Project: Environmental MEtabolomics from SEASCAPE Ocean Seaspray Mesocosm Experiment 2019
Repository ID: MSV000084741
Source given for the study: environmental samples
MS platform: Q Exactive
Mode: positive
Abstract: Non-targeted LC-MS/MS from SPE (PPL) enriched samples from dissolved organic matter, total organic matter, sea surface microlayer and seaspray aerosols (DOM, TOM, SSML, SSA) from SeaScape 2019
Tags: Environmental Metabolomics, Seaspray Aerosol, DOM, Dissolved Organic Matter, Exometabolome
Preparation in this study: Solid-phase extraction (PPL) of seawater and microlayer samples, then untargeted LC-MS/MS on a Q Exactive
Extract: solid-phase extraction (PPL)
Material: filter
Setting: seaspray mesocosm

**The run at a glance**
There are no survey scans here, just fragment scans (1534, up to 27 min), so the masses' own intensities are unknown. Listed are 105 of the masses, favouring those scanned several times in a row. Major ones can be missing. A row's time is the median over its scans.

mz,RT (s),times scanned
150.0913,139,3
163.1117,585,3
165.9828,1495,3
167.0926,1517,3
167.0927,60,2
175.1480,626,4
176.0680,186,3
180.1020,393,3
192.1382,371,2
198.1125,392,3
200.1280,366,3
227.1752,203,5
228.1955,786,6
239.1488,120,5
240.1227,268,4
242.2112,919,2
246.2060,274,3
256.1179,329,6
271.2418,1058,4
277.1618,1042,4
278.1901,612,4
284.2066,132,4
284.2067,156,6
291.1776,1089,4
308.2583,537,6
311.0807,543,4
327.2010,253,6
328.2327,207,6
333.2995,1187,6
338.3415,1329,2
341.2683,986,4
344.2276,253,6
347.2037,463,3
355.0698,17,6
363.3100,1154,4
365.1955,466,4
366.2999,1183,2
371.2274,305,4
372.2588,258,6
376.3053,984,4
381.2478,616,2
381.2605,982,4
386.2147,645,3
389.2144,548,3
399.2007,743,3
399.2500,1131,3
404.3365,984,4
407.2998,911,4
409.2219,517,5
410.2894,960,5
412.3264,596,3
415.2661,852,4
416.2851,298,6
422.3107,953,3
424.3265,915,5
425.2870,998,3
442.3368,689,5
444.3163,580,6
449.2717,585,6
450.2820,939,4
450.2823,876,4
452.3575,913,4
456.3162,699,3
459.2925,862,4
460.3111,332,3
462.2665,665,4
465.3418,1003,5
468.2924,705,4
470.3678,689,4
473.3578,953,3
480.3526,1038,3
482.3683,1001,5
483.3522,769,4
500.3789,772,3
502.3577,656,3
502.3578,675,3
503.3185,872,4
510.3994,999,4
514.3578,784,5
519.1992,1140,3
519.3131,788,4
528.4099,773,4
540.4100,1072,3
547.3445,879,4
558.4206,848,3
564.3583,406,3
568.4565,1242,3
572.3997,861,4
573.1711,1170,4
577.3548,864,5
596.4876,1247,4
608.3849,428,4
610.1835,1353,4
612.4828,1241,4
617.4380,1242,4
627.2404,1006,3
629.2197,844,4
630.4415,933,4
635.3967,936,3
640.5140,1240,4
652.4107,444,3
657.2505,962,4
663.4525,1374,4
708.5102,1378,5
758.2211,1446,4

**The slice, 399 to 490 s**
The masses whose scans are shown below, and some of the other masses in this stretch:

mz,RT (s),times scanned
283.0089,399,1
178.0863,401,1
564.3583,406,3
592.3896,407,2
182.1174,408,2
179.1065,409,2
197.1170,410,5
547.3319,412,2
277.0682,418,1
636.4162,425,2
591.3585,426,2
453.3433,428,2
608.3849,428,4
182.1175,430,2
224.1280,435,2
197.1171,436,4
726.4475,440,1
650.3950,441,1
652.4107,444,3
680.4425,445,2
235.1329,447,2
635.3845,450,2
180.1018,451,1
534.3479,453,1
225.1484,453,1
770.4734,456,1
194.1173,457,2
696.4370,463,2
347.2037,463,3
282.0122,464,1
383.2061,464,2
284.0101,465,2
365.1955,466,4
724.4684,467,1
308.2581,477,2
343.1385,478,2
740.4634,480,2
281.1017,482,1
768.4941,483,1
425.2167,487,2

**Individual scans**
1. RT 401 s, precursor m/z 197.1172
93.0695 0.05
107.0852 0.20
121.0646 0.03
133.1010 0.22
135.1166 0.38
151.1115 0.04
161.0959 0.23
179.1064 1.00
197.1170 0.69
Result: Putatively Loliolide (C11H16O3, [M+H]+): CC1(C)CC(O)CC2(C)OC(=O)C=C12 Regioisomers cannot be ruled out by MS2.
Peak assignments: 197.1170: C11H17O3+ (precursor) | 179.1064: C11H15O2+ (H2O lost) | 161.0959: C11H13O+ (2 H2O lost) | 151.1115: C10H15O+ (CH2O2 lost) | 135.1166: C10H15+ (CH2O3 lost) | 133.1010: C10H13+ (CH2O2 + H2O lost) | 121.0646: C8H9O+ (C3H8O2 lost) | 107.0852: C8H11+ (C3H6O3 lost) | 93.0695: C7H9+

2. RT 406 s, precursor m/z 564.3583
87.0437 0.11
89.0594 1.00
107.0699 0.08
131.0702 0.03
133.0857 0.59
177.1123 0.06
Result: C24H50O13, [M+NH4]+: dodecaethylene glycol or an isomer (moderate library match). OCCOCCOCCOCCOCCOCCOCCOCCOCCOCCOCCOCCO.
Peak assignments: 177.1123: C8H17O4+ | 133.0857: C6H13O3+ | 131.0702: C6H11O3+ | 89.0594: C4H9O2+ | 87.0437: C4H7O2+

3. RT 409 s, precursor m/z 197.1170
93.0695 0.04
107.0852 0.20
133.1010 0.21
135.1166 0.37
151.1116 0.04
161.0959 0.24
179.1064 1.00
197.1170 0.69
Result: [M+H]+, C11H16O3, CC1(C)CC(O)CC2(C)OC(=O)C=C12, Loliolide [level 2] Regioisomers cannot be ruled out by MS2.
Peak assignments: 197.1170: C11H17O3+ (precursor) | 179.1064: C11H15O2+ (H2O lost) | 161.0959: C11H13O+ (2 H2O lost) | 151.1116: C10H15O+ (CH2O2 lost) | 135.1166: C10H15+ (CH2O3 lost) | 133.1010: C10H13+ (CH2O2 + H2O lost) | 107.0852: C8H11+ (C3H6O3 lost) | 93.0695: C7H9+

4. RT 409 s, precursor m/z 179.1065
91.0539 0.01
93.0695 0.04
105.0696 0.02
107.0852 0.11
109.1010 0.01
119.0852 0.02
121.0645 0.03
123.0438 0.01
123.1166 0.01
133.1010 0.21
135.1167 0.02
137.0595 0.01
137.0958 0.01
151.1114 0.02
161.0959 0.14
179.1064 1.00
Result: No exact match. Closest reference: Loliolide, CC1(C)CC(O)CC2(C)OC(=O)C=C12 ([M+H]+ 197.1172), shifted by -18.0106 (-H2O). That gives C11H15O2+. Suggests water lost: an anhydro form, or an in-source dehydration ion of the same compound. The formula is firmer than the structure.
Peak assignments: 179.1064: C11H15O2+ (precursor) | 161.0959: C11H13O+ (H2O lost) | 151.1114: C10H15O+ (CO lost) | 137.0958: C9H13O+ (C2H2O lost) | 137.0595: C8H9O2+ (C3H6 lost) | 135.1167: C10H15+ (CO2 lost) | 133.1010: C10H13+ (CH2O2 lost) | 123.1166: C9H15+ (C2O2 lost) | 123.0438: C7H7O2+ (C4H8 lost) | 121.0645: C8H9O+ (C3H6O lost) | 119.0852: C9H11+ (C2H4O2 lost) | 109.1010: C8H13+ (C3H2O2 lost) | 107.0852: C8H11+ (C3H4O2 lost) | 105.0696: C8H9+ (C3H6O2 lost) | 93.0695: C7H9+ (C4H6O2 lost) | 91.0539: C7H7+ (C4H8O2 lost)

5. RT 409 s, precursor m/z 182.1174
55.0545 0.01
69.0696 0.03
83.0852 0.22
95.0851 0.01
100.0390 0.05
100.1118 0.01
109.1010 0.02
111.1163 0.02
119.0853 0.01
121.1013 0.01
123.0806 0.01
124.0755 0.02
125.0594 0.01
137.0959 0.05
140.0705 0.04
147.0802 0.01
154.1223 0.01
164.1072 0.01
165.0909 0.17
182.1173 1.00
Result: Composition C10H16NO2+; not identified further.
Peak assignments: 182.1173: C10H16NO2+ (precursor) | 165.0909: C10H13O2+ (NH3 lost) | 147.0802: C10H11O+ (H2O + NH3 lost) | 140.0705: C7H10NO2+ (C3H6 lost) | 137.0959: C9H13O+ (CH3NO lost) | 125.0594: C7H9O2+ (C3H7N lost) | 124.0755: C7H10NO+ (C3H6O lost) | 121.1013: C9H13+ (CH3NO2 lost) | 119.0853: C9H11+ (CH5NO2 lost) | 111.1163: C8H15+ (C2HNO2 lost) | 109.1010: C8H13+ (C2H3NO2 lost) | 100.1118: C6H14N+ (C4H2O2 lost) | 100.0390: C4H6NO2+ (C6H10 lost) | 95.0851: C7H11+ (C3H5NO2 lost) | 83.0852: C6H11+ (C4H5NO2 lost) | 69.0696: C5H9+

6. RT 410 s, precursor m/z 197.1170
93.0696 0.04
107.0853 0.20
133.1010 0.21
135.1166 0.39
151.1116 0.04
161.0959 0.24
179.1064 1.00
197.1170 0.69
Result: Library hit: Loliolide; C11H16O3; [M+H]+; CC1(C)CC(O)CC2(C)OC(=O)C=C12.
Peak assignments: 197.1170: C11H17O3+ (precursor) | 179.1064: C11H15O2+ (H2O lost) | 161.0959: C11H13O+ (2 H2O lost) | 151.1116: C10H15O+ (CH2O2 lost) | 135.1166: C10H15+ (CH2O3 lost) | 133.1010: C10H13+ (CH2O2 + H2O lost) | 107.0853: C8H11+ (C3H6O3 lost) | 93.0696: C7H9+

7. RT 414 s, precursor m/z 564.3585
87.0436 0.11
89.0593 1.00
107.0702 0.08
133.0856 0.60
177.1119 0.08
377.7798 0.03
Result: Best structure, with high confidence: dodecaethylene glycol, OCCOCCOCCOCCOCCOCCOCCOCCOCCOCCOCCOCCO (C24H50O13, [M+NH4]+).
Peak assignments: 177.1119: C8H17O4+ | 133.0856: C6H13O3+ | 107.0702: C4H11O3+ | 89.0593: C4H9O2+ | 87.0436: C4H7O2+
Candidates for C24H50O13 [M+NH4]+, with the chance of each: 0.95 dodecaethylene glycol, OCCOCCOCCOCCOCCOCCOCCOCCOCCOCCOCCOCCO | 0.05 none of these

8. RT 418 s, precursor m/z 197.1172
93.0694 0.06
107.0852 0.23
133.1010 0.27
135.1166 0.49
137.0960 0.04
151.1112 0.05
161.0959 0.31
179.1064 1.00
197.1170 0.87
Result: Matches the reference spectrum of Loliolide. Formula C11H16O3, ion [M+H]+, structure CC1(C)CC(O)CC2(C)OC(=O)C=C12.
Peak assignments: 197.1170: C11H17O3+ (precursor) | 179.1064: C11H15O2+ (H2O lost) | 161.0959: C11H13O+ (2 H2O lost) | 151.1112: C10H15O+ (CH2O2 lost) | 137.0960: C9H13O+ (C2H4O2 lost) | 135.1166: C10H15+ (CH2O3 lost) | 133.1010: C10H13+ (CH2O2 + H2O lost) | 107.0852: C8H11+ (C3H6O3 lost) | 93.0694: C7H9+

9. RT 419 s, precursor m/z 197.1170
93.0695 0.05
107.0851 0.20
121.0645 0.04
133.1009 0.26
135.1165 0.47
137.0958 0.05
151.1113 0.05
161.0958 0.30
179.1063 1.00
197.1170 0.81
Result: Loliolide, C11H16O3, [M+H]+, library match (level 2). SMILES CC1(C)CC(O)CC2(C)OC(=O)C=C12.
Peak assignments: 197.1170: C11H17O3+ (precursor) | 179.1063: C11H15O2+ (H2O lost) | 161.0958: C11H13O+ (2 H2O lost) | 151.1113: C10H15O+ (CH2O2 lost) | 137.0958: C9H13O+ (C2H4O2 lost) | 135.1165: C10H15+ (CH2O3 lost) | 133.1009: C10H13+ (CH2O2 + H2O lost) | 121.0645: C8H9O+ (C3H8O2 lost) | 107.0851: C8H11+ (C3H6O3 lost) | 93.0695: C7H9+

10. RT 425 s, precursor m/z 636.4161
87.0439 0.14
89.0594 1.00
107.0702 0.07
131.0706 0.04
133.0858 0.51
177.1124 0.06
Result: Likely formula C28H58O14 ([M+NH4]+, ion C28H62NO14+).
Peak assignments: 177.1124: C8H17O4+ | 133.0858: C6H13O3+ | 131.0706: C6H11O3+ | 107.0702: C4H11O3+ | 89.0594: C4H9O2+ | 87.0439: C4H7O2+
Candidates for C28H58O14 [M+NH4]+, with the chance of each: 0.19 CCOCCOCCOCCOCCOCCOCCOCCOCCOCCOCCOCCOCCOCCO | 0.13 OCCOCCOCCOCCOCCOCCOCCCCOCCOCCOCCOCCOCCOCCO (in silico) | 0.68 none of these

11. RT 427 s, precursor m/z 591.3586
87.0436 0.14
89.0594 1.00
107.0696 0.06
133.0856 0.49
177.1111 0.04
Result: Best structure, with high confidence: HO-PEG13-OH, OCCOCCOCCOCCOCCOCCOCCOCCOCCOCCOCCOCCOCCO (C26H54O14, [M+H]+).
Peak assignments: 133.0856: C6H13O3+ | 107.0696: C4H11O3+ | 89.0594: C4H9O2+ | 87.0436: C4H7O2+
Candidates for C26H54O14 [M+H]+, with the chance of each: 0.96 HO-PEG13-OH, OCCOCCOCCOCCOCCOCCOCCOCCOCCOCCOCCOCCOCCO | 0.04 none of these

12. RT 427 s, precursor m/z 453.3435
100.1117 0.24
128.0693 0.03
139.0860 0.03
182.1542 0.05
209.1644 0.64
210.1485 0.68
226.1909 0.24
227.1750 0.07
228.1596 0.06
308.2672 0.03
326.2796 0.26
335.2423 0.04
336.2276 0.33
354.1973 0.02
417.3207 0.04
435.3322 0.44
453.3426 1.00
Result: Composition C24H45N4O4+; not identified further.
Peak assignments: 453.3426: C24H45N4O4+ (precursor) | 435.3322: C24H43N4O3+ (H2O lost) | 417.3207: C24H41N4O2+ (2 H2O lost) | 336.2276: C18H30N3O3+ | 326.2796: C18H36N3O2+ | 228.1596: C12H22NO3+ | 227.1750: C12H23N2O2+ | 226.1909: C12H24N3O+ | 210.1485: C12H20NO2+ | 209.1644: C12H21N2O+ | 182.1542: C11H20NO+ | 139.0860: C7H11N2O+ | 100.1117: C6H14N+

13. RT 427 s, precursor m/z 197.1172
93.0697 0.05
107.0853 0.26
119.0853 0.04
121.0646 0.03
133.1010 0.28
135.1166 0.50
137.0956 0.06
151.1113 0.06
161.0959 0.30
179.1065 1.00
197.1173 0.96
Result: C11H16O3, seen as [M+H]+. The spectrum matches Loliolide, CC1(C)CC(O)CC2(C)OC(=O)C=C12 (MSI level 2).
Peak assignments: 197.1173: C11H17O3+ (precursor) | 179.1065: C11H15O2+ (H2O lost) | 161.0959: C11H13O+ (2 H2O lost) | 151.1113: C10H15O+ (CH2O2 lost) | 137.0956: C9H13O+ (C2H4O2 lost) | 135.1166: C10H15+ (CH2O3 lost) | 133.1010: C10H13+ (CH2O2 + H2O lost) | 121.0646: C8H9O+ (C3H8O2 lost) | 119.0853: C9H11+ (C2H6O3 lost) | 107.0853: C8H11+ (C3H6O3 lost) | 93.0697: C7H9+

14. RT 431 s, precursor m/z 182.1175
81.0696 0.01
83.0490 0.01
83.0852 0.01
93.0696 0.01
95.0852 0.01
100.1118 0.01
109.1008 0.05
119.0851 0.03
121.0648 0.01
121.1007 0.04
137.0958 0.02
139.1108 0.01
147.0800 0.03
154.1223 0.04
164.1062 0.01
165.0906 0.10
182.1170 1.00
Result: Composition C10H16NO2+; not identified further.
Peak assignments: 182.1170: C10H16NO2+ (precursor) | 165.0906: C10H13O2+ (NH3 lost) | 164.1062: C10H14NO+ (H2O lost) | 154.1223: C9H16NO+ (CO lost) | 147.0800: C10H11O+ (H2O + NH3 lost) | 139.1108: C9H15O+ (HNCO lost) | 137.0958: C9H13O+ (CH3NO lost) | 121.1007: C9H13+ (CH3NO2 lost) | 121.0648: C8H9O+ (C2H7NO lost) | 119.0851: C9H11+ (CH5NO2 lost) | 109.1008: C8H13+ (C2H3NO2 lost) | 100.1118: C6H14N+ (C4H2O2 lost) | 95.0852: C7H11+ (C3H5NO2 lost) | 93.0696: C7H9+ (C3H7NO2 lost) | 83.0852: C6H11+ (C4H5NO2 lost) | 83.0490: C5H7O+ (C5H9NO lost) | 81.0696: C6H9+

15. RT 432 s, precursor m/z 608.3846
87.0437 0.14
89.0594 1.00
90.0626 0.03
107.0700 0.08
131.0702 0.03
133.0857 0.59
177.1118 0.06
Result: Elutes with scan 11, and together they fit one molecule, C26H54O14, as [M+H]+ there and [M+NH4]+ here. Level 3: C26H54O14 | [M+NH4]+ | HO-PEG13-OH or isomer | OCCOCCOCCOCCOCCOCCOCCOCCOCCOCCOCCOCCOCCO.
Peak assignments: 177.1118: C8H17O4+ | 133.0857: C6H13O3+ | 89.0594: C4H9O2+ | 87.0437: C4H7O2+

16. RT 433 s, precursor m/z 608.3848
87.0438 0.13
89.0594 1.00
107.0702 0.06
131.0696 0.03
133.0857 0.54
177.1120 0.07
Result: Appears at about the same time as scan 11, and the two masses fit one molecule, C26H54O14, as [M+H]+ there and [M+NH4]+ here. Best structure, with high confidence: HO-PEG13-OH, OCCOCCOCCOCCOCCOCCOCCOCCOCCOCCOCCOCCOCCO (C26H54O14, [M+NH4]+).
Peak assignments: 177.1120: C8H17O4+ | 133.0857: C6H13O3+ | 107.0702: C4H11O3+ | 89.0594: C4H9O2+ | 87.0438: C4H7O2+
Candidates for C26H54O14 [M+NH4]+, with the chance of each: 0.95 HO-PEG13-OH, OCCOCCOCCOCCOCCOCCOCCOCCOCCOCCOCCOCCOCCO | 0.05 none of these

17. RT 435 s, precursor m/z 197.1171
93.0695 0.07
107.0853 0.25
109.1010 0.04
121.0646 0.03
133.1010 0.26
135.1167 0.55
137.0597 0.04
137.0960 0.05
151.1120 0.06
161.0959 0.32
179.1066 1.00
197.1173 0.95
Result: Loliolide, C11H16O3, [M+H]+, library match (level 2). SMILES CC1(C)CC(O)CC2(C)OC(=O)C=C12 No standard was run, so an isomer is possible.
Peak assignments: 197.1173: C11H17O3+ (precursor) | 179.1066: C11H15O2+ (H2O lost) | 161.0959: C11H13O+ (2 H2O lost) | 151.1120: C10H15O+ (CH2O2 lost) | 137.0960: C9H13O+ (C2H4O2 lost) | 137.0597: C8H9O2+ (C3H8O lost) | 135.1167: C10H15+ (CH2O3 lost) | 133.1010: C10H13+ (CH2O2 + H2O lost) | 121.0646: C8H9O+ (C3H8O2 lost) | 109.1010: C8H13+ (C3H4O3 lost) | 107.0853: C8H11+ (C3H6O3 lost) | 93.0695: C7H9+

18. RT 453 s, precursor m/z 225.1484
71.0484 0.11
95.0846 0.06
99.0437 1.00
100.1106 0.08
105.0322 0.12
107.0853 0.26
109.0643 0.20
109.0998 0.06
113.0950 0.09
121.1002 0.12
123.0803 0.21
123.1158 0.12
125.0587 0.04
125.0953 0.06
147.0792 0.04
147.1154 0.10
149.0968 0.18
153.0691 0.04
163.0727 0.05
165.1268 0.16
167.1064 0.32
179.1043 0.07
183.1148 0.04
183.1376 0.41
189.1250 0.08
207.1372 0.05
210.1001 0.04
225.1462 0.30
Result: Likely formula C13H20O3 ([M+H]+, ion C13H21O3+).
Peak assignments: 225.1462: C13H21O3+ (precursor) | 207.1372: C13H19O2+ (H2O lost) | 183.1376: C11H19O2+ (C2H2O lost) | 167.1064: C10H15O2+ (C3H6O lost) | 165.1268: C11H17O+ (C2H4O2 lost) | 149.0968: C10H13O+ (C3H8O2 lost) | 147.0792: C10H11O+ | 125.0953: C8H13O+ | 125.0587: C7H9O2+ | 123.1158: C9H15+ | 123.0803: C8H11O+ | 121.1002: C9H13+ | 113.0950: C7H13O+ | 109.0643: C7H9O+ | 107.0853: C8H11+ | 99.0437: C5H7O2+ | 95.0846: C7H11+ | 71.0484: C4H7O+

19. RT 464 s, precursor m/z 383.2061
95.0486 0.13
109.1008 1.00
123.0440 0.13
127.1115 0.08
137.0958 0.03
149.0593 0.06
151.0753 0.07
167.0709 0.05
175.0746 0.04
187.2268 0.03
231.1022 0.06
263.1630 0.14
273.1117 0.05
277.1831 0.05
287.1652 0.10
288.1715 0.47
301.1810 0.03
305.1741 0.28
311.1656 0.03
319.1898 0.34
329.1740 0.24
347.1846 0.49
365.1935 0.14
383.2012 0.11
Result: Composition C20H31O7+; not identified further.
Peak assignments: 383.2012: C20H31O7+ (precursor) | 347.1846: C20H27O5+ (2 H2O lost) | 329.1740: C20H25O4+ (3 H2O lost) | 319.1898: C19H27O4+ (CH2O2 + H2O lost) | 305.1741: C18H25O4+ (C2H6O3 lost) | 288.1715: C18H24O3+• | 263.1630: C16H23O3+ | 167.0709: C9H11O3+ | 151.0753: C9H11O2+ | 149.0593: C9H9O2+ | 127.1115: C8H15O+ | 123.0440: C7H7O2+ | 109.1008: C8H13+ | 95.0486: C6H7O+

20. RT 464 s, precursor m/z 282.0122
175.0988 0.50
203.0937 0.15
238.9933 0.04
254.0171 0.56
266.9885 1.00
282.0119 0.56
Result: Likely formula C12H12BrNO2 ([M+H]+, ion C12H13BrNO2+).
Peak assignments: 282.0119: C12H13BrNO2+ (precursor) | 266.9885: C11H10BrNO2+• | 254.0171: C11H13BrNO+ (CO lost) | 203.0937: C12H13NO2+• | 175.0988: C11H13NO+•

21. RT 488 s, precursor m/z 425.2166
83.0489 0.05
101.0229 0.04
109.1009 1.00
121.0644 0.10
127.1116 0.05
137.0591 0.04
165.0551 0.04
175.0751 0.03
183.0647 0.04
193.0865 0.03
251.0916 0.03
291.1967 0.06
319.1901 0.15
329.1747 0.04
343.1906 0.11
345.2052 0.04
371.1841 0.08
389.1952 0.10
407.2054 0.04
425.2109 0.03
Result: Composition C22H33O8+; not identified further.
Peak assignments: 389.1952: C22H29O6+ (2 H2O lost) | 371.1841: C22H27O5+ (3 H2O lost) | 343.1906: C21H27O4+ | 329.1747: C20H25O4+ | 319.1901: C19H27O4+ | 183.0647: C9H11O4+ | 127.1116: C8H15O+ | 121.0644: C8H9O+ | 109.1009: C8H13+ | 83.0489: C5H7O+

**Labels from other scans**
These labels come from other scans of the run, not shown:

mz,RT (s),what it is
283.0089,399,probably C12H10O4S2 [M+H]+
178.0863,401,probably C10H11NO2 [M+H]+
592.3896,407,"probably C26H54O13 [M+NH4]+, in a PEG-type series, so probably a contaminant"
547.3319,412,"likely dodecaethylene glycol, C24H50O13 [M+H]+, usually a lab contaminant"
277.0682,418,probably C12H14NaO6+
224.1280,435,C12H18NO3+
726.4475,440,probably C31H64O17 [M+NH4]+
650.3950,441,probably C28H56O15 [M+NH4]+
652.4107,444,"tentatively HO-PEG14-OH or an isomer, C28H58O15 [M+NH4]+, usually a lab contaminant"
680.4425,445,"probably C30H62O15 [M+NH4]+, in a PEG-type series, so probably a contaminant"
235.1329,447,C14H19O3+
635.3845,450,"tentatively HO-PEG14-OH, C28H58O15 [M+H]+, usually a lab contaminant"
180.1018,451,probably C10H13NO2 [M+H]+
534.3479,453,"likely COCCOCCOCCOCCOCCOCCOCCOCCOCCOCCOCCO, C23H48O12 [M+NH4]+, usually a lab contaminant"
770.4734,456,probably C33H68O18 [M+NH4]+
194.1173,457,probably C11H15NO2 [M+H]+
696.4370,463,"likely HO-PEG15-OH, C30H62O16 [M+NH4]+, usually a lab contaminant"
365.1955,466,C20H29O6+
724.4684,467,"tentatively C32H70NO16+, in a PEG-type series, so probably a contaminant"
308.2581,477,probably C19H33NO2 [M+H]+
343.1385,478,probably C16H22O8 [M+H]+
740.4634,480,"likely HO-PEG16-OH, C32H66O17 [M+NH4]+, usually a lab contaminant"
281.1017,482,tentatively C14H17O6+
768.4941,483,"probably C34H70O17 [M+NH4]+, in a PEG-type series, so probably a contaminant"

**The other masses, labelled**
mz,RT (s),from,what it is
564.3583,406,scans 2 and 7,"dodecaethylene glycol, C24H50O13 [M+NH4]+, usually a lab contaminant"
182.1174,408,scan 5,C10H16NO2+
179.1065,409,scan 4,C11H15O2+
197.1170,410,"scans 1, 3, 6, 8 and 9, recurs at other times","putatively Loliolide, C11H16O3 [M+H]+ (perhaps background, or a peak's tail)"
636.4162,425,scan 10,"probably C28H58O14 [M+NH4]+, in a PEG-type series, so probably a contaminant"
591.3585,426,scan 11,"HO-PEG13-OH, C26H54O14 [M+H]+, usually a lab contaminant"
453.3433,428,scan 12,C24H45N4O4+
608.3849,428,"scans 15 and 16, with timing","probably [M+NH4]+ of the molecule that gives 591.3585 (HO-PEG13-OH), usually a lab contaminant"
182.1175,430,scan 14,C10H16NO2+
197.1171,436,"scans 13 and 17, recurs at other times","putatively Loliolide, C11H16O3 [M+H]+ (perhaps background, or a peak's tail)"
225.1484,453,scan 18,probably C13H20O3 [M+H]+
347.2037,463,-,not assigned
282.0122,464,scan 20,probably C12H12BrNO2 [M+H]+
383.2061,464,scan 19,C20H31O7+
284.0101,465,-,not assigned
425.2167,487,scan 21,C22H33O8+

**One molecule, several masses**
- At 426 s, 2 masses probably come from one molecule, HO-PEG13-OH (C26H54O14), usually a lab contaminant: 591.3585 [M+H]+ and 608.3849 [M+NH4]+.